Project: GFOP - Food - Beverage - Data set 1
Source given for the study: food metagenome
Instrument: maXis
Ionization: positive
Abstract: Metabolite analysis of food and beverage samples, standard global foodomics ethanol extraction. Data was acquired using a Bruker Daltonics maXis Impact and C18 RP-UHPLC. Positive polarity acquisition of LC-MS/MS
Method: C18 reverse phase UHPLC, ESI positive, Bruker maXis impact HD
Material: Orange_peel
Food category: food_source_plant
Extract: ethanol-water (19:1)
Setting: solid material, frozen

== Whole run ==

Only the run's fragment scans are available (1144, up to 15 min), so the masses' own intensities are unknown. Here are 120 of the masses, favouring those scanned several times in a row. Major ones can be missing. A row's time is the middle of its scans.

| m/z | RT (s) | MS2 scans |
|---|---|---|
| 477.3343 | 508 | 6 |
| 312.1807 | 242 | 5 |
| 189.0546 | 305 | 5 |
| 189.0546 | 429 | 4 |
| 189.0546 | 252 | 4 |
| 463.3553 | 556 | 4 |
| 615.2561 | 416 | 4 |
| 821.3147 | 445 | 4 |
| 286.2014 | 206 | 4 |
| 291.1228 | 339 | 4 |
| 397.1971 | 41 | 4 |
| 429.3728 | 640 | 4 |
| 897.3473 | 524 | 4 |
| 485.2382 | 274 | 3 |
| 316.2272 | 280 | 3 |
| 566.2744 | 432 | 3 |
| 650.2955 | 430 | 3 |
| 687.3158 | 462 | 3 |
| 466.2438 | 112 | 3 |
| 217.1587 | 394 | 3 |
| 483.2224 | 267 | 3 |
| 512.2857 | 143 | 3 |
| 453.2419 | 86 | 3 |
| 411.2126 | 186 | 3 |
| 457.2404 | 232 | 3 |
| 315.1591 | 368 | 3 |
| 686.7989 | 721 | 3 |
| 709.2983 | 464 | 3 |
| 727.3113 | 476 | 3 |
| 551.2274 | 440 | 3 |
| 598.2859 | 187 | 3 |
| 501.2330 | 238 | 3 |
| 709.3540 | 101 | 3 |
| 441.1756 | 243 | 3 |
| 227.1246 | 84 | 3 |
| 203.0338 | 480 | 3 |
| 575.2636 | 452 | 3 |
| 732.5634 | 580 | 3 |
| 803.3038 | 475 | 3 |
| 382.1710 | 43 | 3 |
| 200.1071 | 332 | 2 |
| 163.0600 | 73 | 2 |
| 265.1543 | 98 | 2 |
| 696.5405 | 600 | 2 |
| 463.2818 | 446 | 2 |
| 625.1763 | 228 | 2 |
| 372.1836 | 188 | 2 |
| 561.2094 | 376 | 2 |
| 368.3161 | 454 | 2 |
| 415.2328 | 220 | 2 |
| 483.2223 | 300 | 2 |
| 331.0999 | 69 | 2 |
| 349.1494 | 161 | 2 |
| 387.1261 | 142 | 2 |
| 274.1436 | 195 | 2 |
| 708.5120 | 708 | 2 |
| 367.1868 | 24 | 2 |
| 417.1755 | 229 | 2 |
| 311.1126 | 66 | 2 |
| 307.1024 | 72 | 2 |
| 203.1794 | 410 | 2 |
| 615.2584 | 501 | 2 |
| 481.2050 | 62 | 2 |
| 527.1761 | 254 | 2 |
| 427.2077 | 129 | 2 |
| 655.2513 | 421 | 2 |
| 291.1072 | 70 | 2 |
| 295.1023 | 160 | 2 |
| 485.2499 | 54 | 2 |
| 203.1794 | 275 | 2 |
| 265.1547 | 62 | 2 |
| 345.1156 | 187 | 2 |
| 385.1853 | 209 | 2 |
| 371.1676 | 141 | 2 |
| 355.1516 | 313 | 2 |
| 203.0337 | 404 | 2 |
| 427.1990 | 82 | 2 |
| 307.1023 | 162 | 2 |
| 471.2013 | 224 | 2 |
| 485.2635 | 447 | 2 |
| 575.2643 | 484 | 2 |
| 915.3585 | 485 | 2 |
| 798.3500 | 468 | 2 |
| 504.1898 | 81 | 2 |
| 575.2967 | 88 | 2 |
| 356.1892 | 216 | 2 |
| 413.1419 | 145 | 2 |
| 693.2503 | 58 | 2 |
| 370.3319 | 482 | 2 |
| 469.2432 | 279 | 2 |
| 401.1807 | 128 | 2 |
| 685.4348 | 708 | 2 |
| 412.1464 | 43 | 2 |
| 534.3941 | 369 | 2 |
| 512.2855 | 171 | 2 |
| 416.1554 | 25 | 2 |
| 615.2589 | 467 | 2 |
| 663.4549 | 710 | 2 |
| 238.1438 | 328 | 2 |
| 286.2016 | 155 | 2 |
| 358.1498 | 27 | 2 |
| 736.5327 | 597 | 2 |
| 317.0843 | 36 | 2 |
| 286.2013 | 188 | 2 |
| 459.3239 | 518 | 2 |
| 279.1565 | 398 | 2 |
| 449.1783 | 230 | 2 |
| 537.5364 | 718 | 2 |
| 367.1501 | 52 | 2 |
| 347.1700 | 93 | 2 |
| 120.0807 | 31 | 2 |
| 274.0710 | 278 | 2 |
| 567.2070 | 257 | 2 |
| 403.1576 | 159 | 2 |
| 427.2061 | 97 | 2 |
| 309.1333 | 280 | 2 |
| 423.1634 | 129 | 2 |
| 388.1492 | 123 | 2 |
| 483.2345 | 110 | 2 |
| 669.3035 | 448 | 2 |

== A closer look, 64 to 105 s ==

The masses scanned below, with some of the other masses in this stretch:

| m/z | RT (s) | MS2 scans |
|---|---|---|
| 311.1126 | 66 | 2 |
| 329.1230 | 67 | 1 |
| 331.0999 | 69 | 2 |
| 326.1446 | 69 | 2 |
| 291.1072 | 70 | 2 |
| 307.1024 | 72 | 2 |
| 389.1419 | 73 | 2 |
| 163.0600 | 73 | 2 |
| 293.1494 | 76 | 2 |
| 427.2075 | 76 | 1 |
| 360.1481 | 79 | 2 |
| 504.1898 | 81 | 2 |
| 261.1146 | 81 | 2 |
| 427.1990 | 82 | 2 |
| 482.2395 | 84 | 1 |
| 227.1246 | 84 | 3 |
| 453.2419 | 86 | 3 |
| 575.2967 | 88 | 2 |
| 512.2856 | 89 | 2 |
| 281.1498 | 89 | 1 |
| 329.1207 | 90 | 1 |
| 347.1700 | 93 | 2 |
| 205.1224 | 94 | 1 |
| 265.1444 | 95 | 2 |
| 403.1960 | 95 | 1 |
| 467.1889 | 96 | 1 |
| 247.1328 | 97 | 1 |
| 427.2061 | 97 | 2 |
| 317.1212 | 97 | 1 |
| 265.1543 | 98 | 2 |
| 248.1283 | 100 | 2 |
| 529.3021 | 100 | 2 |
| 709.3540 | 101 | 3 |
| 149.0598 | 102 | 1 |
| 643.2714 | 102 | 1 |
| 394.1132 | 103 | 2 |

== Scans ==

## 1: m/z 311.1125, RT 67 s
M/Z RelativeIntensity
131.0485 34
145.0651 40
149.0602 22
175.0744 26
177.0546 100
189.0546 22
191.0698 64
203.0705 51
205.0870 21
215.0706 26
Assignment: Likely formula C15H18O7 ([M+H]+, ion C15H19O7+). Estimated probability 0.92.
Fragment ions: m/z 131.0485 C9H7O+ | m/z 145.0651 C10H9O+ | m/z 149.0602 C9H9O2+ | m/z 175.0744 C11H11O2+ | m/z 177.0546 C10H9O3+ | m/z 189.0546 C11H9O3+ | m/z 191.0698 C11H11O3+ | m/z 203.0705 C12H11O3+ | m/z 215.0706 C13H11O3+

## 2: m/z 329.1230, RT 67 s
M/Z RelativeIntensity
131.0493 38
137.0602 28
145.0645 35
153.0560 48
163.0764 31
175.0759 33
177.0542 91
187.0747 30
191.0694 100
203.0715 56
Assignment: Likely formula C15H20O8 ([M+H]+, ion C15H21O8+). Estimated probability 0.92.
Candidates for C15H20O8 [M+H]+, with the chance of each: COc1cc(C=CC(=O)C(O)C(O)C(O)C(O)CO)ccc1O (in silico), p=14% | COC(=O)c1ccc(C=C(O)C(O)C(O)C(O)C(O)CO)cc1, p=6% | O=C(CC=Cc1ccc(O)c(O)c1)C(O)C(O)C(O)C(O)CO, p=6% | something else, p=74%
Fragment ions: m/z 131.0493 C9H7O+ | m/z 137.0602 C8H9O2+ | m/z 145.0645 C10H9O+ | m/z 175.0759 C11H11O2+ | m/z 177.0542 C10H9O3+ | m/z 187.0747 C12H11O2+ | m/z 191.0694 C11H11O3+

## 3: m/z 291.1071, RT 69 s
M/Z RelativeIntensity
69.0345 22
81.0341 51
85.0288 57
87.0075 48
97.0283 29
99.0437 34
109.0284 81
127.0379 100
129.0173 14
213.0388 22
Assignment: The ion is C12H19O8+. Estimated probability 1.00. Likely class: Organooxygen compounds.
Candidates for C12H20O9 [M+H-H2O]+, with the chance of each: CC(C)OC1OC(COC(=O)CC(=O)O)C(O)C(O)C1O (in silico), p=18% | something else, p=82%
Fragment ions: m/z 81.0341 C5H5O+ | m/z 85.0288 C4H5O2+ | m/z 87.0075 C3H3O3+ | m/z 97.0283 C5H5O2+ | m/z 99.0437 C5H7O2+ | m/z 109.0284 C6H5O2+ | m/z 129.0173 C5H5O4+ | m/z 213.0388 C9H9O6+

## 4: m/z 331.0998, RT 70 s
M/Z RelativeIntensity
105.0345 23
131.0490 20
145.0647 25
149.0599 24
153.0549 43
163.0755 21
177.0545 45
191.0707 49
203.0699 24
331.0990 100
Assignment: By mass alone: 153.0549 C8H9O3+. Formula candidates: C18H19O4S+ 0.47.

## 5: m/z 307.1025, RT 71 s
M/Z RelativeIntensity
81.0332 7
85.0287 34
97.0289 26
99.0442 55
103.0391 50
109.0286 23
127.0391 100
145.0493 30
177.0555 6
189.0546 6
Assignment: The ion is C12H19O9+. Estimated probability 1.00.
Fragment ions: m/z 81.0332 C5H5O+ | m/z 85.0287 C4H5O2+ | m/z 97.0289 C5H5O2+ | m/z 99.0442 C5H7O2+ | m/z 103.0391 C4H7O3+ | m/z 109.0286 C6H5O2+ | m/z 127.0391 C6H7O3+ | m/z 145.0493 C6H9O4+ | m/z 177.0555 C10H9O3+ | m/z 189.0546 C11H9O3+

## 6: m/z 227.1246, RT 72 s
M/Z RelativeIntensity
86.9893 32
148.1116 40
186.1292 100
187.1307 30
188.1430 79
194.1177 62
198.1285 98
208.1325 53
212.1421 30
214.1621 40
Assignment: By mass alone: 148.1116 C10H14N+.

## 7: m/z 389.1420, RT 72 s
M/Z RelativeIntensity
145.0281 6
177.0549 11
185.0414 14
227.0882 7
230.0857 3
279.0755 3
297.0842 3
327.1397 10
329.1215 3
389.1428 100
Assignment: Likely formula C15H26O10 ([M+Na]+, ion C15H26NaO10+). Estimated probability 0.82.
Fragment ions: m/z 145.0281 C9H5O2+ | m/z 177.0549 C10H9O3+ | m/z 185.0414 C6H10NaO5+ | m/z 227.0882 C9H16NaO5+ | m/z 329.1215 C13H22NaO8+ (C2H4O2 lost) | m/z 389.1428 precursor

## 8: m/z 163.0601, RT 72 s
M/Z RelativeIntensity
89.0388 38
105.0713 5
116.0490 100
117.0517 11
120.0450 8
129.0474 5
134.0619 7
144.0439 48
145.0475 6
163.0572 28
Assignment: Ion formula probably C6H11O5+. This spectrum alone may not be enough to confirm it.

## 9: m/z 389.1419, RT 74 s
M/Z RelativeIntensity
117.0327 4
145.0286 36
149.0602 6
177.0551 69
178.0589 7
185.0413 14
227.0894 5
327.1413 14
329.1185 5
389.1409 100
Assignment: Likely formula C15H26O10 ([M+Na]+, ion C15H26NaO10+). Estimated probability 0.85.
Fragment ions: m/z 117.0327 C8H5O+ | m/z 145.0286 C9H5O2+ | m/z 149.0602 C9H9O2+ | m/z 177.0551 C10H9O3+ | m/z 185.0413 C6H10NaO5+ | m/z 227.0894 C9H16NaO5+ | m/z 327.1413 C14H24NaO7+ (CH2O3 lost) | m/z 389.1409 precursor

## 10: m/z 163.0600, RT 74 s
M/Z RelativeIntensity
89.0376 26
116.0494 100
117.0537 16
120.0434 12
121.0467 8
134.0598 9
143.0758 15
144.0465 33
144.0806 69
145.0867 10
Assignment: No annotation.

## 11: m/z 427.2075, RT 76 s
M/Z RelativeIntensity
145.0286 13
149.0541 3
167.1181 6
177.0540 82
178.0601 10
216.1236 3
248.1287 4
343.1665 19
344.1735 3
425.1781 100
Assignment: Likely formula C20H30N2O8 ([M+H]+, ion C20H31N2O8+).

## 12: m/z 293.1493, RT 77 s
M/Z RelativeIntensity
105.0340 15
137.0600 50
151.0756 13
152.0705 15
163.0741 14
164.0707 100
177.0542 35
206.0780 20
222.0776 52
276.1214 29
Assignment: Ion formula probably C15H21N2O4+. Estimated probability 0.78.
Fragment ions: m/z 105.0340 C7H5O+ | m/z 137.0600 C8H9O2+ | m/z 151.0756 C9H11O2+ | m/z 152.0705 C8H10NO2+ | m/z 164.0707 C9H10NO2+ | m/z 177.0542 C10H9O3+

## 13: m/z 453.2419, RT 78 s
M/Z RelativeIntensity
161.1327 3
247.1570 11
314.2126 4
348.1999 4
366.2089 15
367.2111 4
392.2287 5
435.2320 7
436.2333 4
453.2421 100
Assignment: Losses from the precursor: H2O to 435.2320. By mass alone: 161.1327 C12H17+.

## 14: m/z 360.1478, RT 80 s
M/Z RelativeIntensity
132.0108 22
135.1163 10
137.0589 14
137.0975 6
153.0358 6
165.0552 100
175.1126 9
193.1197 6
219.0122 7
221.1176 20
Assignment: By mass alone: 135.1163 C10H15+.

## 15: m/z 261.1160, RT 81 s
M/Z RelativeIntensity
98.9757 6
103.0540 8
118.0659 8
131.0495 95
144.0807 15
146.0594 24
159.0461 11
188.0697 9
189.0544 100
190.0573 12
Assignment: By mass alone: 144.0807 C10H10N+, 103.0540 C8H7+.

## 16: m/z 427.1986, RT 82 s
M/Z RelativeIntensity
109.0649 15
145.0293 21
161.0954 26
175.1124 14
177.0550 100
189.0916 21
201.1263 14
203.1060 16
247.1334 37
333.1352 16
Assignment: By mass alone: 109.0649 C7H9O+.

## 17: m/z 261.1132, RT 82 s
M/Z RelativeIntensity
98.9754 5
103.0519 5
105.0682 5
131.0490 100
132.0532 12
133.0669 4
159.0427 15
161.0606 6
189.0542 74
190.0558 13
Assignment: No annotation.

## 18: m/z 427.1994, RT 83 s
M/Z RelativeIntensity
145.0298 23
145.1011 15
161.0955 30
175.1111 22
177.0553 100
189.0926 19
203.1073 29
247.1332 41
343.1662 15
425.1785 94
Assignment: By mass alone: 161.0955 C11H13O+, 145.1011 C11H13+.

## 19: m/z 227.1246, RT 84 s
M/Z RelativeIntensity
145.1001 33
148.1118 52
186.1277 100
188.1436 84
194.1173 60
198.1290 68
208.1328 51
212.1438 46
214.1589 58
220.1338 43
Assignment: By mass alone: 148.1118 C10H14N+.

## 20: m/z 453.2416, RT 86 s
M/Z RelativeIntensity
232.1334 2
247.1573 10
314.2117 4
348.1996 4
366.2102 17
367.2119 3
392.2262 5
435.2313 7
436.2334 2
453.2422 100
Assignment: Losses from the precursor: H2O to 435.2313. Formula candidates: C23H37N2O5S+ 0.58. Under C23H37N2O5S+: assigned ions: 435.2313 C23H35N2O4S+, 392.2262 C22H34NO3S+, 366.2102 C20H32NO3S+, 348.1996 C20H30NO2S+, 314.2117 C20H28NO2+, 232.1334 C14H18NO2+.

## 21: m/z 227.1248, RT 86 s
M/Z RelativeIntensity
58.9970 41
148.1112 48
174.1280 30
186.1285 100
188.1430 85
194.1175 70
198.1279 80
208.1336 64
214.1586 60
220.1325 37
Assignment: Unknown.

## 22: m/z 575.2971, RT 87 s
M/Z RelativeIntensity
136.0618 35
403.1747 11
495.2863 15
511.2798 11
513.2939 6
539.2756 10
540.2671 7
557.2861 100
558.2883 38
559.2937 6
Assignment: Losses from the precursor: H2O to 557.2861, 2 H2O to 539.2756, CH2O2 + H2O to 511.2798. By mass alone: 136.0618 C5H6N5+. Commonly read as 136.0618 (protonated adenine), though other structures fit.

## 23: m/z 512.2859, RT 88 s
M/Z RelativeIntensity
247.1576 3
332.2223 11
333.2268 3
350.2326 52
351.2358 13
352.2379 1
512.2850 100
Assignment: Likely formula C26H41NO9 ([M+H]+, ion C26H42NO9+). Estimated probability 0.80.
Fragment ions: m/z 332.2223 C20H30NO3+ | m/z 350.2326 C20H32NO4+ | m/z 512.2850 precursor

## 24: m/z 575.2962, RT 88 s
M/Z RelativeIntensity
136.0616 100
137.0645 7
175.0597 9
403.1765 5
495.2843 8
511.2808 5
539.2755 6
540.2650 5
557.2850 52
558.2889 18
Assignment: Losses from the precursor: H2O to 557.2850. By mass alone: 136.0616 C5H6N5+. Commonly read as 136.0616 (protonated adenine), though other structures fit.

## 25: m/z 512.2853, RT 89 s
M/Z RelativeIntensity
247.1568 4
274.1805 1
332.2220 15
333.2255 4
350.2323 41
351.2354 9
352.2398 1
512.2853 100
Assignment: Likely formula C26H41NO9 ([M+H]+, ion C26H42NO9+). Estimated probability 0.80.
Fragment ions: m/z 332.2220 C20H30NO3+ | m/z 350.2323 C20H32NO4+ | m/z 512.2853 precursor

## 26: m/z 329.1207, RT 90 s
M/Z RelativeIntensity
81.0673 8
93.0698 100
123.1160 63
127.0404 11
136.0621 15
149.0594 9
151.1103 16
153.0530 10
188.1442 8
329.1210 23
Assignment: By mass alone: 136.0621 C5H6N5+, 93.0698 C7H9+.

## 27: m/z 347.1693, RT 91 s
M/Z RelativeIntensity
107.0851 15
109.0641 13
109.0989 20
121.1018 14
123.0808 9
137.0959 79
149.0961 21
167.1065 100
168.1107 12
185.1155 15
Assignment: Likely formula C16H26O8 ([M+H]+, ion C16H27O8+). Estimated probability 0.90.
Fragment ions: m/z 107.0851 C8H11+ | m/z 109.0641 C7H9O+ | m/z 121.1018 C9H13+ | m/z 123.0808 C8H11O+ | m/z 137.0959 C9H13O+ | m/z 149.0961 C10H13O+ | m/z 167.1065 C10H15O2+

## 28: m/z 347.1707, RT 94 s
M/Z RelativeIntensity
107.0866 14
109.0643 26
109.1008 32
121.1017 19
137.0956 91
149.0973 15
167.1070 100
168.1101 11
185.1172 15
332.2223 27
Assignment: Likely formula C16H26O8 ([M+H]+, ion C16H27O8+). Estimated probability 0.88.
Fragment ions: m/z 109.0643 C7H9O+ | m/z 109.1008 C8H13+ | m/z 121.1017 C9H13+ | m/z 137.0956 C9H13O+ | m/z 167.1070 C10H15O2+ | m/z 185.1172 C10H17O3+

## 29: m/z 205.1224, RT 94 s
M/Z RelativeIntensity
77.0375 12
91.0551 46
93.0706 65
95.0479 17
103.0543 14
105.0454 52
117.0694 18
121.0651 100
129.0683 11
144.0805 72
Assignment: Ion formula probably C13H17O2+. This spectrum alone may not be enough to confirm it. Estimated probability 0.84.
Fragment ions: m/z 91.0551 C7H7+ | m/z 93.0706 C7H9+ | m/z 103.0543 C8H7+ | m/z 117.0694 C9H9+ (C4H8O2 lost) | m/z 121.0651 C8H9O+ (C5H8O lost)

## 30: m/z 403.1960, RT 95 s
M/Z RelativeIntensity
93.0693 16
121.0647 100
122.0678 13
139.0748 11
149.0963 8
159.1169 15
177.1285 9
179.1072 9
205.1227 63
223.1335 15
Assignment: Likely formula C19H30O9 ([M+H]+, ion C19H31O9+). Estimated probability 0.81.
Fragment ions: m/z 93.0693 C7H9+ | m/z 121.0647 C8H9O+ | m/z 139.0748 C8H11O2+ | m/z 149.0963 C10H13O+ | m/z 159.1169 C12H15+ | m/z 179.1072 C11H15O2+ | m/z 205.1227 C13H17O2+ | m/z 223.1335 C13H19O3+

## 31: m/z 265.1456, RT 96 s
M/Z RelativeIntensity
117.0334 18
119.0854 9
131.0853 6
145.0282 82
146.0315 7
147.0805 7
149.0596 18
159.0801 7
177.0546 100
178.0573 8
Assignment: Likely formula C15H20O4 ([M+H]+, ion C15H21O4+). Estimated probability 0.75.
Fragment ions: m/z 117.0334 C8H5O+ | m/z 119.0854 C9H11+ | m/z 131.0853 C10H11+ | m/z 145.0282 C9H5O2+ | m/z 147.0805 C10H11O+ | m/z 149.0596 C9H9O2+ | m/z 159.0801 C11H11O+ | m/z 177.0546 C10H9O3+ (C5H12O lost)

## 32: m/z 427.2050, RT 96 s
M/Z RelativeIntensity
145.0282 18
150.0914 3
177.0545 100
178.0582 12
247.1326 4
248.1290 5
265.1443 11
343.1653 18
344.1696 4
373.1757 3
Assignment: Formula candidates: C18H32N2NaO8+ 0.41.

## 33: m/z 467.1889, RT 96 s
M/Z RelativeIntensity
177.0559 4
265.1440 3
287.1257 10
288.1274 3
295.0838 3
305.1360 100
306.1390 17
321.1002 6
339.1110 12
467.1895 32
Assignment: Likely formula C21H32O10 ([M+Na]+, ion C21H32NaO10+). Estimated probability 0.96.
Fragment ions: m/z 287.1257 C15H20NaO4+ | m/z 305.1360 C15H22NaO5+ | m/z 467.1895 precursor

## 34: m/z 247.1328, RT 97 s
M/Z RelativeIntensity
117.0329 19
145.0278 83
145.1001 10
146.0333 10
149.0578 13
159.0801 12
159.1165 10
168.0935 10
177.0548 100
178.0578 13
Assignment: The ion is C15H19O3+. Estimated probability 1.00. Likely class: Cinnamic acids and derivatives.
Candidates for C15H20O4 [M+H-H2O]+, with the chance of each: pentyl 3-(4-hydroxy-3-methoxyphenyl)prop-2-enoate, CCCCCOC(=O)C=Cc1ccc(O)c(OC)c1, p=6% | CCC(C)COC(=O)C=Cc1ccc(O)c(OC)c1, p=5% | COc1cc(C=CC(=O)OCCC(C)C)ccc1O, p=5% | something else, p=84%
Fragment ions: m/z 117.0329 C8H5O+ | m/z 145.0278 C9H5O2+ | m/z 145.1001 C11H13+ | m/z 159.0801 C11H11O+ (C4H8O2 lost) | m/z 159.1165 C12H15+ (C3H4O3 lost) | m/z 168.0935 C13H12+• | m/z 177.0548 C10H9O3+ (C5H10 lost)

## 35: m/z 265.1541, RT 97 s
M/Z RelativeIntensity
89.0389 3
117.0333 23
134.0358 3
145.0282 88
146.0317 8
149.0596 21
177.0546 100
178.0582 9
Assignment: Feruloylputrescine, C14H20N2O3, [M+H]+, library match (level 2). SMILES COc1cc(C=CC(=O)NCCCCN)ccc1O. Compound class: Phenylpropanoids and polyketides / Cinnamic acids and derivatives.
Fragment ions: m/z 89.0389 C7H5+ | m/z 117.0333 C8H5O+ | m/z 145.0282 C9H5O2+ | m/z 149.0596 C9H9O2+ from *C=Cc1ccc(O)c(OC)c1 | m/z 177.0546 C10H9O3+ feruloyl acylium

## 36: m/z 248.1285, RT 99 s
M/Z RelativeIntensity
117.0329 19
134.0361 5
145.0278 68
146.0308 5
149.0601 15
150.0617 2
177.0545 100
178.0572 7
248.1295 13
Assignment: The ion is C14H18NO3+. Estimated probability 1.00. Likely class: Cinnamic acids and derivatives.
Fragment ions: m/z 117.0329 C8H5O+ | m/z 145.0278 C9H5O2+ | m/z 149.0601 C9H9O2+ (C5H9NO lost) | m/z 177.0545 C10H9O3+ (C4H9N lost) | m/z 248.1295 precursor

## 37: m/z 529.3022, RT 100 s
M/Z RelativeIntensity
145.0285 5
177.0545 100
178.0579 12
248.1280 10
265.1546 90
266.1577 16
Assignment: Elutes with scan 35, and the two masses fit one molecule, C14H20N2O3, as [M+H]+ there and [2M+H]+ here. So this ion is probably C28H41N4O6+.
Fragment ions: m/z 145.0285 C9H5O2+ | m/z 177.0545 C10H9O3+ | m/z 248.1280 C14H18NO3+ | m/z 265.1546 C14H21N2O3+

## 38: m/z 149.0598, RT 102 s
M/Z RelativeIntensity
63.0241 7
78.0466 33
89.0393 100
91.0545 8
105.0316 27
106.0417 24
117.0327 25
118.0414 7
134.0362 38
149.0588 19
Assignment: The ion is C9H9O2+. Estimated probability 1.00.
Fragment ions: m/z 78.0466 C6H6+• | m/z 89.0393 C7H5+ (C2H4O2 lost) | m/z 91.0545 C7H7+ (C2H2O2 lost) | m/z 106.0417 C7H6O+• | m/z 117.0327 C8H5O+ (CH4O lost) | m/z 134.0362 C8H6O2+• | m/z 149.0588 precursor

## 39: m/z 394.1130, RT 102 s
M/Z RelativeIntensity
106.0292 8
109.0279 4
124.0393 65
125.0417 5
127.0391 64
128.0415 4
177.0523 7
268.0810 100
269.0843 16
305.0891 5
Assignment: Likely formula C18H19NO9 ([M+H]+, ion C18H20NO9+). Estimated probability 0.98.
Candidates for C18H19NO9 [M+H]+, with the chance of each: Cc1occc(=O)c1OC1OC(COC(=O)c2cccnc2)C(O)C(O)C1O (in silico), p=23% | something else, p=77%
Fragment ions: m/z 106.0292 C6H4NO+ | m/z 124.0393 C6H6NO2+ | m/z 127.0391 C6H7O3+ | m/z 268.0810 C12H14NO6+

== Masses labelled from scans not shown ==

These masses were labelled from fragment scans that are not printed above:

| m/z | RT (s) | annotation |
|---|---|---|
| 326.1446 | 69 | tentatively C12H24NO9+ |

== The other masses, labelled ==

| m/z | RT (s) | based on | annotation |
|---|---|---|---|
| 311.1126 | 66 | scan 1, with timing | probably [M+H-H2O]+ of the molecule that gives 329.1230 (C15H20O8) |
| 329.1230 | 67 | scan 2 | probably C15H20O8 [M+H]+ |
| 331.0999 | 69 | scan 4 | unassigned |
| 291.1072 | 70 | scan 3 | C12H19O8+ |
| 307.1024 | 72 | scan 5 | C12H19O9+ |
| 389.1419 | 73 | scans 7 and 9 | probably C15H26O10 [M+Na]+ |
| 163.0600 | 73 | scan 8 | tentatively C6H11O5+ |
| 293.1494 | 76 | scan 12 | tentatively C15H21N2O4+ |
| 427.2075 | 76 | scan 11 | probably C20H30N2O8 [M+H]+ |
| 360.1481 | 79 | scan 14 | unassigned |
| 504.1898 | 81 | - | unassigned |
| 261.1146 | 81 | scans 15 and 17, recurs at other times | unassigned (perhaps background, or a peak's tail) |
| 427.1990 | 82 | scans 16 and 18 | unassigned |
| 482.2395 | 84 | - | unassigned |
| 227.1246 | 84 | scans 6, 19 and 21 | unassigned |
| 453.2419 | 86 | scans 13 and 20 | unassigned |
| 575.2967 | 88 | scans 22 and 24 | unassigned |
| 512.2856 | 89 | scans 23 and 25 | probably C26H41NO9 [M+H]+ |
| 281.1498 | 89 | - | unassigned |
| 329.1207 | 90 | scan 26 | unassigned |
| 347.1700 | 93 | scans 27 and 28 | probably C16H26O8 [M+H]+ |
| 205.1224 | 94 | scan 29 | tentatively C13H17O2+ |
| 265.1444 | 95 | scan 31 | probably C15H20O4 [M+H]+ |
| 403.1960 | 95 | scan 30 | probably C19H30O9 [M+H]+ |
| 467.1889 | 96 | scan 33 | probably C21H32O10 [M+Na]+ |
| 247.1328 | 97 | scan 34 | C15H19O3+ |
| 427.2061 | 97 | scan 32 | unassigned |
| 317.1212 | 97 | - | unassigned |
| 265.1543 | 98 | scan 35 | putatively Feruloylputrescine, C14H20N2O3 [M+H]+ |
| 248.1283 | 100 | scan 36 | C14H18NO3+ |
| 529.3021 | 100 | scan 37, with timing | probably [2M+H]+ of the molecule that gives 265.1543 (putatively Feruloylputrescine) |
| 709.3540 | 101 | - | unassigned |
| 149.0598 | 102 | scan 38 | C9H9O2+ |
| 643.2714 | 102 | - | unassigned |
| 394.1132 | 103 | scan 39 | probably C18H19NO9 [M+H]+ |

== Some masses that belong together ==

- At 67 s, 2 masses probably come from one molecule, C15H20O8: 329.1230 [M+H]+ and 311.1126 [M+H-H2O]+.
- At 98 s, 2 masses probably come from one molecule, putatively Feruloylputrescine (C14H20N2O3): 265.1543 [M+H]+ and 529.3021 [2M+H]+.